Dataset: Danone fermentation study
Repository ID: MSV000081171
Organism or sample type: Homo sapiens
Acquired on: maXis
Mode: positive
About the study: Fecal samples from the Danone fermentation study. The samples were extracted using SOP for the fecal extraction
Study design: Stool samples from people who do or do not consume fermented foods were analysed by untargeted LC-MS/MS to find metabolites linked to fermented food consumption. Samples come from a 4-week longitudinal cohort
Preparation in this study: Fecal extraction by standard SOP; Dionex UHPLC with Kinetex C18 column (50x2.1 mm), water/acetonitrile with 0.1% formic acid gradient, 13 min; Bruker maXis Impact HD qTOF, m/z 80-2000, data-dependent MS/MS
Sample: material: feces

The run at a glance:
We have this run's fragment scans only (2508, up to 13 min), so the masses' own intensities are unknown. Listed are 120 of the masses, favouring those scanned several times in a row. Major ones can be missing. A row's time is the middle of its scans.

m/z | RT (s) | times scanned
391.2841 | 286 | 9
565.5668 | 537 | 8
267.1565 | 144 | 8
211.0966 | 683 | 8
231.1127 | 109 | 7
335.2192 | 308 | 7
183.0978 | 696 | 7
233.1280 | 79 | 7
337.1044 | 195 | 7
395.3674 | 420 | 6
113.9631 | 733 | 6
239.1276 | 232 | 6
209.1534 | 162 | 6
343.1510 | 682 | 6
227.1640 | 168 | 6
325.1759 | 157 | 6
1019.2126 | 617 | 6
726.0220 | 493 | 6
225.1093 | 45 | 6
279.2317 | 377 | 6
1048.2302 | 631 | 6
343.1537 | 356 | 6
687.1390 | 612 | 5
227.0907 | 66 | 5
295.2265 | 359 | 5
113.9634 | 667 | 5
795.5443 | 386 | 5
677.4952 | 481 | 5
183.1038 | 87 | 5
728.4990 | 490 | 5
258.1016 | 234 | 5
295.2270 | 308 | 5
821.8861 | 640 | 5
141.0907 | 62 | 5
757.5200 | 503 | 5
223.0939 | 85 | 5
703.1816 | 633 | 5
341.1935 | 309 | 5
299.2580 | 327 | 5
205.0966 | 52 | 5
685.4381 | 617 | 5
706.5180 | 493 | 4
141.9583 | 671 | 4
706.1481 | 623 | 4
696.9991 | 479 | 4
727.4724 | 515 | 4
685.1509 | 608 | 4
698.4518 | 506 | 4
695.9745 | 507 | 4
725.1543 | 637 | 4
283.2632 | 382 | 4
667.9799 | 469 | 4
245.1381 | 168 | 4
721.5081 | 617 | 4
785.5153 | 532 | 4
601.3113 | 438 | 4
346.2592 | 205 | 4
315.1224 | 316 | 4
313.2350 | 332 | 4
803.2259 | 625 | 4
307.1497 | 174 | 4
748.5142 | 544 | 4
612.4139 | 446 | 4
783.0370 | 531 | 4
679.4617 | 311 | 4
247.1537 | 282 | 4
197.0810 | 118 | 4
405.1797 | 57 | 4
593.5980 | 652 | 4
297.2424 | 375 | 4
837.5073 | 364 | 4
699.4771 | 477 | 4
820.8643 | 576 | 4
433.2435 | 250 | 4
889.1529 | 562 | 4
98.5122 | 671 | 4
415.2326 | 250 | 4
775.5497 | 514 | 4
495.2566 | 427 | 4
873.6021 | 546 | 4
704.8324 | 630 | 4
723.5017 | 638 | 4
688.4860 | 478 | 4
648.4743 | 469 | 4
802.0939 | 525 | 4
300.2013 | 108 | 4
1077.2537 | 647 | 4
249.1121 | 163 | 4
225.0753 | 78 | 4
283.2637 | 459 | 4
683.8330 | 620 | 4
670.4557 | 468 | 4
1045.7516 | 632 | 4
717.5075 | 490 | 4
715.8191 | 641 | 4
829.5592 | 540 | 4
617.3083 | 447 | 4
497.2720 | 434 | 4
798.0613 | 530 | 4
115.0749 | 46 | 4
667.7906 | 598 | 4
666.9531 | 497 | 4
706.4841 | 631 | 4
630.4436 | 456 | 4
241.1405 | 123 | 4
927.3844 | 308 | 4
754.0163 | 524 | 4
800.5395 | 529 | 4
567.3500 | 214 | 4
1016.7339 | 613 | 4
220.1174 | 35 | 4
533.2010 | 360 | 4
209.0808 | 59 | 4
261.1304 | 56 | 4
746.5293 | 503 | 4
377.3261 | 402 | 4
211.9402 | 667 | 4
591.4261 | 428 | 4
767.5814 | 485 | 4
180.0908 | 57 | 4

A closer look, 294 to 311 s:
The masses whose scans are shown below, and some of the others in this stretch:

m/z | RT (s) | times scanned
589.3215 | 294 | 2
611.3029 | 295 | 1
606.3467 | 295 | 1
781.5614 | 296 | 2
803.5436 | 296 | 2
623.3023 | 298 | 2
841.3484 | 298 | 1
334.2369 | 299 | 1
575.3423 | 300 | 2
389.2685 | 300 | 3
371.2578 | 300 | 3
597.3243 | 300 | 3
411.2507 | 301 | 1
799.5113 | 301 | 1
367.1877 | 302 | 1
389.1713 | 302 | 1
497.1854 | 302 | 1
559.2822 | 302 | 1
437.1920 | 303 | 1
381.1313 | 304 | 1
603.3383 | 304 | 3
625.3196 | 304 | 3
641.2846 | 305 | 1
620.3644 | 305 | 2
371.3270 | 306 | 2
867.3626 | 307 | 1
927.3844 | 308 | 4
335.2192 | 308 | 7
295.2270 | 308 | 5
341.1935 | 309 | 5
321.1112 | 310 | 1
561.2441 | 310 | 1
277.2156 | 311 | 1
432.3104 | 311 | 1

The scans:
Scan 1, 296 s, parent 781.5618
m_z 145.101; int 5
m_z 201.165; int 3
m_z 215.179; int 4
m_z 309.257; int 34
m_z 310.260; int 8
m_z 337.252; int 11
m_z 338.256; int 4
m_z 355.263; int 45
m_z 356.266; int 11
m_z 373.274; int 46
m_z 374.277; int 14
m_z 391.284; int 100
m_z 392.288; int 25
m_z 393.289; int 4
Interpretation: Ion formula C48H77O8+; adduct and structure open. Confidence 1.00. Class: Steroids and steroid derivatives.
Assigned peaks:
- 145.101 C11H13+
- 309.257 C23H33+
- 337.252 C24H33O+
- 355.263 C24H35O2+
- 373.274 C24H37O3+
- 391.284 C24H39O4+

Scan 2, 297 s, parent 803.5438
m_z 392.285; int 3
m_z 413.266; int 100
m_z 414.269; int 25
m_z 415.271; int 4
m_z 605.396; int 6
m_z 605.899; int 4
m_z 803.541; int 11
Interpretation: Ion formula C48H76NaO8+; adduct and structure open. A better scan would help confirm this. Confidence 0.97.

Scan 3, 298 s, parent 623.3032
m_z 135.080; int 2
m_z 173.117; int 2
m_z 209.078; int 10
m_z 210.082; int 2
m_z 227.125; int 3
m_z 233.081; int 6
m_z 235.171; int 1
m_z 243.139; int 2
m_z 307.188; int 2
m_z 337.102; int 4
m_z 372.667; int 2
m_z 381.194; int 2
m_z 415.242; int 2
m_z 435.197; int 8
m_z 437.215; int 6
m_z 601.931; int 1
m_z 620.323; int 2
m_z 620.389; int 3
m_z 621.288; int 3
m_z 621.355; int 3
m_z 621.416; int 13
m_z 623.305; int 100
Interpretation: Ion formula probably C30H48NaO12+.

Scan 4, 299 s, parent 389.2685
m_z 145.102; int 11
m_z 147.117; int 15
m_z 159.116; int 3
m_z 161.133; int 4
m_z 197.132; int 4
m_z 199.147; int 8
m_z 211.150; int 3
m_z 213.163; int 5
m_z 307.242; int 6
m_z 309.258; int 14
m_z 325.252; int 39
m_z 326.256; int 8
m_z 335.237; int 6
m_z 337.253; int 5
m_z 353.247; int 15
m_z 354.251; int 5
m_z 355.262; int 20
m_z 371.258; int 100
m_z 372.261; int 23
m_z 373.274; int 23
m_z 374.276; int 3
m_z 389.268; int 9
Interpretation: [M+H]+ of C24H36O4; a weak lead is 3,12-Diketocholanic acid, CC(CCC(=O)O)C1CCC2C3CCC4CC(=O)CCC4(C)C3CC(=O)C12C or something close to it. Confidence 0.51. Class: Steroids and steroid derivatives.
Chance of each structure for C24H36O4 [M+H]+:
- 3,12-Diketocholanic acid, CC(CCC(=O)O)C1CCC2C3CCC4CC(=O)CCC4(C)C3CC(=O)C12C: 32%
- 7,12-Dioxo-5beta-cholan-24-oic acid, CC(CCC(=O)O)C1CCC2C3C(=O)CC4CCCCC4(C)C3CC(=O)C12C: 5%
- something else: 63%
Assigned peaks:
- 145.102 C11H13+
- 147.117 C11H15+
- 161.133 C12H17+
- 199.147 C15H19+
- 213.163 C16H21+
- 307.242 C23H31+
- 309.258 C23H33+
- 325.252 C23H33O+
- 335.237 C24H31O+
- 353.247 C24H33O2+
- 371.258 C24H35O3+
- 389.268 precursor

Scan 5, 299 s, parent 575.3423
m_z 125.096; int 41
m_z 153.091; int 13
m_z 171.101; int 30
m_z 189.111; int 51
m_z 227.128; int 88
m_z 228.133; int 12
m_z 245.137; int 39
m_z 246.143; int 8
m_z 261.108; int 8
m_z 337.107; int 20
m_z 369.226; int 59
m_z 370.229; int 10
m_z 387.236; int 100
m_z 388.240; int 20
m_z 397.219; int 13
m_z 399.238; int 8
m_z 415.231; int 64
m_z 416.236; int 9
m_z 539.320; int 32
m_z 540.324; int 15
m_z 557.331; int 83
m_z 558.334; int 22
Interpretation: Ion formula probably C29H51O11+.
Assigned peaks:
- 125.096 C8H13O+
- 153.091 C9H13O2+
- 171.101 C9H15O3+
- 189.111 C9H17O4+
- 227.128 C12H19O4+
- 245.137 C12H21O5+
- 369.226 C20H33O6+
- 387.236 C20H35O7+
- 399.238 C21H35O7+
- 415.231 C21H35O8+
- 539.320 C29H47O9+
- 557.331 C29H49O10+

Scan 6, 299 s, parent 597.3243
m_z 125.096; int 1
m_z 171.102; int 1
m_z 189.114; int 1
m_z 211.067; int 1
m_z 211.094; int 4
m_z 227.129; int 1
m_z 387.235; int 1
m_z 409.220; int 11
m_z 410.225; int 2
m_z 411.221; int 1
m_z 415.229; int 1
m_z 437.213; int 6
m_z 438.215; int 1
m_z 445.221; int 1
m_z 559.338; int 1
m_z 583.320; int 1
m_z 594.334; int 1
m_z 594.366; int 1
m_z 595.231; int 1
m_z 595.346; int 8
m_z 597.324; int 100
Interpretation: Ion formula probably C29H50NaO11+.
Assigned peaks:
- 125.096 C8H13O+
- 171.102 C9H15O3+
- 211.094 C9H16NaO4+
- 411.221 C18H35O10+
- 415.229 C19H36NaO8+
- 437.213 C21H34NaO8+
- 597.324 precursor

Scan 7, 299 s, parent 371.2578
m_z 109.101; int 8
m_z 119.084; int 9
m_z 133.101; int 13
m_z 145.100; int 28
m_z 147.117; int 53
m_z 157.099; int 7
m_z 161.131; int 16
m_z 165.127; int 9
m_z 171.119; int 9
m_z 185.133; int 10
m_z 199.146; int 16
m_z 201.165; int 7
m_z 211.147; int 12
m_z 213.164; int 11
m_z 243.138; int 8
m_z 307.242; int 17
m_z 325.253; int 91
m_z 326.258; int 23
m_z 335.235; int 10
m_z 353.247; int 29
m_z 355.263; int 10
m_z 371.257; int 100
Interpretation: Elutes with scan 4, and together they fit one molecule, C24H36O4, as [M+H]+ there and [M+H-H2O]+ here. That would make the ion C24H35O3+.
Assigned peaks:
- 109.101 C8H13+
- 133.101 C10H13+
- 145.100 C11H13+
- 147.117 C11H15+
- 165.127 C11H17O+
- 185.133 C14H17+
- 211.147 C16H19+
- 213.164 C16H21+
- 243.138 C16H19O2+
- 307.242 C23H31+
- 325.253 C23H33O+
- 335.235 C24H31O+
- 353.247 C24H33O2+
- 371.257 precursor

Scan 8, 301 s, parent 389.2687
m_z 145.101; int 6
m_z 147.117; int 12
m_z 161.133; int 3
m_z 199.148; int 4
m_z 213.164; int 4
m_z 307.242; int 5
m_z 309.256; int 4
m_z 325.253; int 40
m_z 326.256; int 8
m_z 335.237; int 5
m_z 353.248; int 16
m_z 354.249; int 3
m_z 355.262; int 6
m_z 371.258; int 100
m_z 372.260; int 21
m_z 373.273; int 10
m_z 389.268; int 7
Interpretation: [M+H]+ of C24H36O4; a weak lead is 3,12-Diketocholanic acid, CC(CCC(=O)O)C1CCC2C3CCC4CC(=O)CCC4(C)C3CC(=O)C12C or something close to it. Confidence 0.51. Class: Steroids and steroid derivatives.
Chance of each structure for C24H36O4 [M+H]+:
- 3,12-Diketocholanic acid, CC(CCC(=O)O)C1CCC2C3CCC4CC(=O)CCC4(C)C3CC(=O)C12C: 32%
- 7,12-Dioxo-5beta-cholan-24-oic acid, CC(CCC(=O)O)C1CCC2C3C(=O)CC4CCCCC4(C)C3CC(=O)C12C: 5%
- something else: 63%
Assigned peaks:
- 145.101 C11H13+
- 147.117 C11H15+
- 213.164 C16H21+
- 307.242 C23H31+
- 325.253 C23H33O+
- 335.237 C24H31O+
- 353.248 C24H33O2+
- 371.258 C24H35O3+
- 389.268 precursor

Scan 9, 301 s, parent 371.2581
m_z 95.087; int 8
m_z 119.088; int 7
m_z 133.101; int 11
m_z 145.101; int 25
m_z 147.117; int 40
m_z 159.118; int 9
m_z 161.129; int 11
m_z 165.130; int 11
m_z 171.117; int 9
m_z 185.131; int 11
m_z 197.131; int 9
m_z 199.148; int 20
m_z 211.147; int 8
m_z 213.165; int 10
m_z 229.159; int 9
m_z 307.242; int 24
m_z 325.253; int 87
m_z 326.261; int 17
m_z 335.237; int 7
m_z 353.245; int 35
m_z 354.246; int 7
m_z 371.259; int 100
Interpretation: Comes out with scan 4, and the two masses fit one molecule, C24H36O4, as [M+H]+ there and [M+H-H2O]+ here. That would make the ion C24H35O3+.
Chance of each structure for C24H34O3 [M+H]+:
- CC(CCC(=O)O)C1CCC2C3C=CC4C=CCCC4(C)C3CC(=O)C12C (in silico): 10%
- 3-Oxo-5beta-chola-8(14),11-dien-24-oic Acid, CC(CCC(=O)O)C1CCC2=C3CCC4CC(=O)CCC4(C)C3C=CC21C: 4%
- something else: 86%
Assigned peaks:
- 133.101 C10H13+
- 145.101 C11H13+
- 147.117 C11H15+
- 171.117 C13H15+
- 197.131 C15H17+
- 199.148 C15H19+
- 211.147 C16H19+
- 229.159 C16H21O+
- 307.242 C23H31+
- 325.253 C23H33O+
- 326.261 C23H34O+•
- 335.237 C24H31O+
- 371.259 precursor

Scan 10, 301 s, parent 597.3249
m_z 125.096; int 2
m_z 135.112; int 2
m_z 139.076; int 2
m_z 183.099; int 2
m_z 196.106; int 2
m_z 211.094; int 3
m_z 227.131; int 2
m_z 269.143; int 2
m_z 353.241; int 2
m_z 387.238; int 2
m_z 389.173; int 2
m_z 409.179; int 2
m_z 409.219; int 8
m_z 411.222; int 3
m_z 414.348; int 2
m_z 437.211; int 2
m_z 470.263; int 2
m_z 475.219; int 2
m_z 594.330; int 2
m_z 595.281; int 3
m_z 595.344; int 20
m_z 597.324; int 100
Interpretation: Ion formula C29H50NaO11+; adduct and structure open. A better scan would help confirm this.

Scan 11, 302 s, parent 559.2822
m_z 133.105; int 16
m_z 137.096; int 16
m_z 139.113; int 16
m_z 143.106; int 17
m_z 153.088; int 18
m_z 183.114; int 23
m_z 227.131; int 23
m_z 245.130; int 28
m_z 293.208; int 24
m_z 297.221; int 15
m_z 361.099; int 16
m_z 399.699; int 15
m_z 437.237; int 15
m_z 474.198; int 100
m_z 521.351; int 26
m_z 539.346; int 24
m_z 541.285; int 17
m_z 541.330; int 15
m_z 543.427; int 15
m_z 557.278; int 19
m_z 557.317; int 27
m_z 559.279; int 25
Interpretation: Low-mass fragments fit 143.106 C8H15O2+, 137.096 C9H13O+.

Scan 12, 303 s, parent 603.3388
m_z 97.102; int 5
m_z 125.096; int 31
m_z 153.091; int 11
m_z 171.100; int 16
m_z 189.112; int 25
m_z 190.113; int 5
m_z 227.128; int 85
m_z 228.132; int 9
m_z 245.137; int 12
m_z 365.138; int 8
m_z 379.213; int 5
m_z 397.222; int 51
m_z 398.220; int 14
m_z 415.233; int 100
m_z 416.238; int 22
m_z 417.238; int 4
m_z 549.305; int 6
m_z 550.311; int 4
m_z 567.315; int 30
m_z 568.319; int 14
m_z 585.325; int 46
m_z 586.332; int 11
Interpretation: Ion formula probably C30H51O12+.
Assigned peaks:
- 125.096 C8H13O+
- 153.091 C9H13O2+
- 189.112 C9H17O4+
- 227.128 C12H19O4+
- 245.137 C12H21O5+
- 397.222 C21H33O7+
- 415.233 C21H35O8+
- 549.305 C30H45O9+
- 567.315 C30H47O10+
- 585.325 C30H49O11+

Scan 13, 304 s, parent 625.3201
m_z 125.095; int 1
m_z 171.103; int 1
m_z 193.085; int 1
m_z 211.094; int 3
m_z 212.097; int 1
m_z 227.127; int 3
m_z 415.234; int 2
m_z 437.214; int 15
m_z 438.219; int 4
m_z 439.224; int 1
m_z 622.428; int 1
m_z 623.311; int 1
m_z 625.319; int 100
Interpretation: Ion formula probably C30H50NaO12+.
Assigned peaks:
- 193.085 C11H13O3+
- 211.094 C9H16NaO4+
- 227.127 C12H19O4+
- 415.234 C21H35O8+
- 437.214 C21H34NaO8+
- 625.319 precursor

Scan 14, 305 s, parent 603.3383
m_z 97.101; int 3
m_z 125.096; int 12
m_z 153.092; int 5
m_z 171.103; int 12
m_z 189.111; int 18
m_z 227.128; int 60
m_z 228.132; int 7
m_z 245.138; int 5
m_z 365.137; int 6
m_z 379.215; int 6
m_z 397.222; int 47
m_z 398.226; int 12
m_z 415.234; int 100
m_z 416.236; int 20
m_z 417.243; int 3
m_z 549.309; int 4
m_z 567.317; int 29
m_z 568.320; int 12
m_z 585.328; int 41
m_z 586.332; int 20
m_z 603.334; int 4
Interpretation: Ion formula C30H51O12+; adduct and structure open. Confidence 0.99.
Assigned peaks:
- 125.096 C8H13O+
- 153.092 C9H13O2+
- 189.111 C9H17O4+
- 227.128 C12H19O4+
- 245.138 C12H21O5+
- 397.222 C21H33O7+
- 567.317 C30H47O10+
- 585.328 C30H49O11+

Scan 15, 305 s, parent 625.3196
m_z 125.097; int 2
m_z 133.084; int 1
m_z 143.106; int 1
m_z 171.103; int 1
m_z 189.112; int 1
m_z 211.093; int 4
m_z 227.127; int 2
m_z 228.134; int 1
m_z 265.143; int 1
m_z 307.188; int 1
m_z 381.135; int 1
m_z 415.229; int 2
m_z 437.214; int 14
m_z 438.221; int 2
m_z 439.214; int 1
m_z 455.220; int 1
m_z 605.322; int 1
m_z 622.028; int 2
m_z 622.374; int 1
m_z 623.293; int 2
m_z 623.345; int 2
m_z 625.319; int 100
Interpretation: Ion formula probably C30H50NaO12+. A better scan would help confirm this. Confidence 0.80.
Chance of each structure for C30H50O12 [M+Na]+:
- CC(CC(=O)O)OC1OC(COC(=O)C(C)(C)C)C(OC(=O)C(C)(C)C)C(OC(=O)C(C)(C)C)C1OC(=O)C(C)(C)C: 14%
- something else: 86%
Assigned peaks:
- 125.097 C8H13O+
- 143.106 C8H15O2+
- 189.112 C9H17O4+
- 211.093 C9H16NaO4+
- 227.127 C12H19O4+
- 265.143 C15H21O4+
- 307.188 C16H28NaO4+
- 381.135 C13H26NaO11+
- 415.229 C19H36NaO8+
- 437.214 C21H34NaO8+
- 438.221 C21H35NaO8+•
- 439.214 C17H36NaO11+
- 625.319 precursor

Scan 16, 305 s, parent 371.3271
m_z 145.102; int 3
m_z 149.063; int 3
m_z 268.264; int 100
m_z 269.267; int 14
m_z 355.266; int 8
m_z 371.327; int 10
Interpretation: Ion formula probably C21H43N2O3+. A better scan would help confirm this.

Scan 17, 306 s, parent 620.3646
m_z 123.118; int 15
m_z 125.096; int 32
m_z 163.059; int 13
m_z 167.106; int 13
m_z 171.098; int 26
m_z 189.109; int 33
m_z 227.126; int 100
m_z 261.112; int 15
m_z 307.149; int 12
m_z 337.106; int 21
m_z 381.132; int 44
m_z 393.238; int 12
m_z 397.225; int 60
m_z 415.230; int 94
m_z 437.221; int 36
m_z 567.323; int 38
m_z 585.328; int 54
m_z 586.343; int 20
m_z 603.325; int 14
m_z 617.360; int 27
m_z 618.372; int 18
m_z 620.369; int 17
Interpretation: Ion formula C30H54NO12+; adduct and structure open.

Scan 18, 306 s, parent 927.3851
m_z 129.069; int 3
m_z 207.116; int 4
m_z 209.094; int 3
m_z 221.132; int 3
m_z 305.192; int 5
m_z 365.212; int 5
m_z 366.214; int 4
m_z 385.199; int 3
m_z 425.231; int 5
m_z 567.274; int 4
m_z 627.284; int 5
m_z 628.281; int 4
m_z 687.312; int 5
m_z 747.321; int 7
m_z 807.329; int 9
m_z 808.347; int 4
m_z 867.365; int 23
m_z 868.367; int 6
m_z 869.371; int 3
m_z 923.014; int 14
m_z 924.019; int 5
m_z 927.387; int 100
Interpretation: Precursor loses C2H4O2 to 867.365, C6H12O6 to 747.321. Low-mass fragments fit 129.069 C10H9+.

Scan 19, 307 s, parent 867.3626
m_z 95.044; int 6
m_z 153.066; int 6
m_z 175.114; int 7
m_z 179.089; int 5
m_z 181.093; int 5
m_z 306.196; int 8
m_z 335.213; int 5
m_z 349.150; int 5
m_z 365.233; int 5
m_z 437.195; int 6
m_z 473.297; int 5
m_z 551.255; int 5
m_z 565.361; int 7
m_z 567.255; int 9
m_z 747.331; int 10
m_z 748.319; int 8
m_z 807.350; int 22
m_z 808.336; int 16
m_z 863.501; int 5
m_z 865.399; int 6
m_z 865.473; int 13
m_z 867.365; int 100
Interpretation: Ion formula probably C40H60NaO19+. A better scan would help confirm this.

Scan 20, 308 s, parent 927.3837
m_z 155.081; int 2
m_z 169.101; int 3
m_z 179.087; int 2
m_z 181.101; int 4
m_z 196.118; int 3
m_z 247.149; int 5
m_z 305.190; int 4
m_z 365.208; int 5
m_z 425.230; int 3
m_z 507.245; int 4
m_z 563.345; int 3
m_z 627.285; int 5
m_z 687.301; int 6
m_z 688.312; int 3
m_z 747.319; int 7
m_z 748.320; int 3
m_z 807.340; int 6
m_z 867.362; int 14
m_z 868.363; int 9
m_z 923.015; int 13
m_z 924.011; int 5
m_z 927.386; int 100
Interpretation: Precursor loses C2H4O2 to 867.362, C6H12O6 to 747.319. Low-mass fragments fit 169.101 C13H13+, 155.081 C7H11N2O2+.

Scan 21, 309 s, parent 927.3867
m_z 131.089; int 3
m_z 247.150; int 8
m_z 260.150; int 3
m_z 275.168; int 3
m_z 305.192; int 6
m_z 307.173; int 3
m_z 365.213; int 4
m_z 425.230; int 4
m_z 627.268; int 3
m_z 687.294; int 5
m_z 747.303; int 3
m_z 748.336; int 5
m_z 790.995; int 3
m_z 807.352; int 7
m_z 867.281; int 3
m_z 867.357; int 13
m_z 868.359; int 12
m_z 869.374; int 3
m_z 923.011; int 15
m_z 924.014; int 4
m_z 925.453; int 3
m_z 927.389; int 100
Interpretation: Unknown.

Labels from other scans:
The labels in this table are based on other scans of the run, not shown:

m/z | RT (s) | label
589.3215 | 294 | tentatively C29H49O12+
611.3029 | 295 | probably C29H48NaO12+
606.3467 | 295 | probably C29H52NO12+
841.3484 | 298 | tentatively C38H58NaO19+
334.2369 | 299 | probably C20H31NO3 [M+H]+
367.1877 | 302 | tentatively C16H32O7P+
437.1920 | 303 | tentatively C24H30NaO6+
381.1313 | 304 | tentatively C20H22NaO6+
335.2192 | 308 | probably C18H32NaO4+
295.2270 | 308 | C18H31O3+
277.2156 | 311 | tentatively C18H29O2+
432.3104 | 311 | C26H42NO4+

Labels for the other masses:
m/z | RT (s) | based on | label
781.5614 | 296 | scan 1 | C48H77O8+
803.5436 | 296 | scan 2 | probably C48H76NaO8+
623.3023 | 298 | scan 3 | tentatively C30H48NaO12+
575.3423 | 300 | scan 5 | tentatively C29H51O11+
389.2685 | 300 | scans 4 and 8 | tentatively 3,12-Diketocholanic acid or an isomer, C24H36O4 [M+H]+
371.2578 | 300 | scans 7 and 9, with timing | probably [M+H-H2O]+ of the molecule that gives 389.2685 (tentatively 3,12-Diketocholanic acid or an isomer)
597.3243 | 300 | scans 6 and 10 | tentatively C29H50NaO11+
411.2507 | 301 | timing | probably [M+Na]+ of the molecule that gives 389.2685 (tentatively 3,12-Diketocholanic acid or an isomer)
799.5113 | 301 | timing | probably [2M+Na]+ of the molecule that gives 389.2685 (tentatively 3,12-Diketocholanic acid or an isomer)
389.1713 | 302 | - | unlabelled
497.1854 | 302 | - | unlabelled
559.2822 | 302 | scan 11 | unlabelled
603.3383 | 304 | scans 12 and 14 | tentatively C30H51O12+
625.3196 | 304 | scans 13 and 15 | tentatively C30H50NaO12+
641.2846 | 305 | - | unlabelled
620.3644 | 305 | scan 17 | probably C30H54NO12+
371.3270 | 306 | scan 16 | tentatively C21H43N2O3+
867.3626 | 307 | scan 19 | tentatively C40H60NaO19+
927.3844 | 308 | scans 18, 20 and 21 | unlabelled
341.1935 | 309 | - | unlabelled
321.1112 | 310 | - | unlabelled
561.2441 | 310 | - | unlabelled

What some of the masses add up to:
- At 300 s, 4 masses probably come from one molecule, tentatively 3,12-Diketocholanic acid or an isomer (C24H36O4): 389.2685 [M+H]+, 411.2507 [M+Na]+, 371.2578 [M+H-H2O]+ and 799.5113 [2M+Na]+.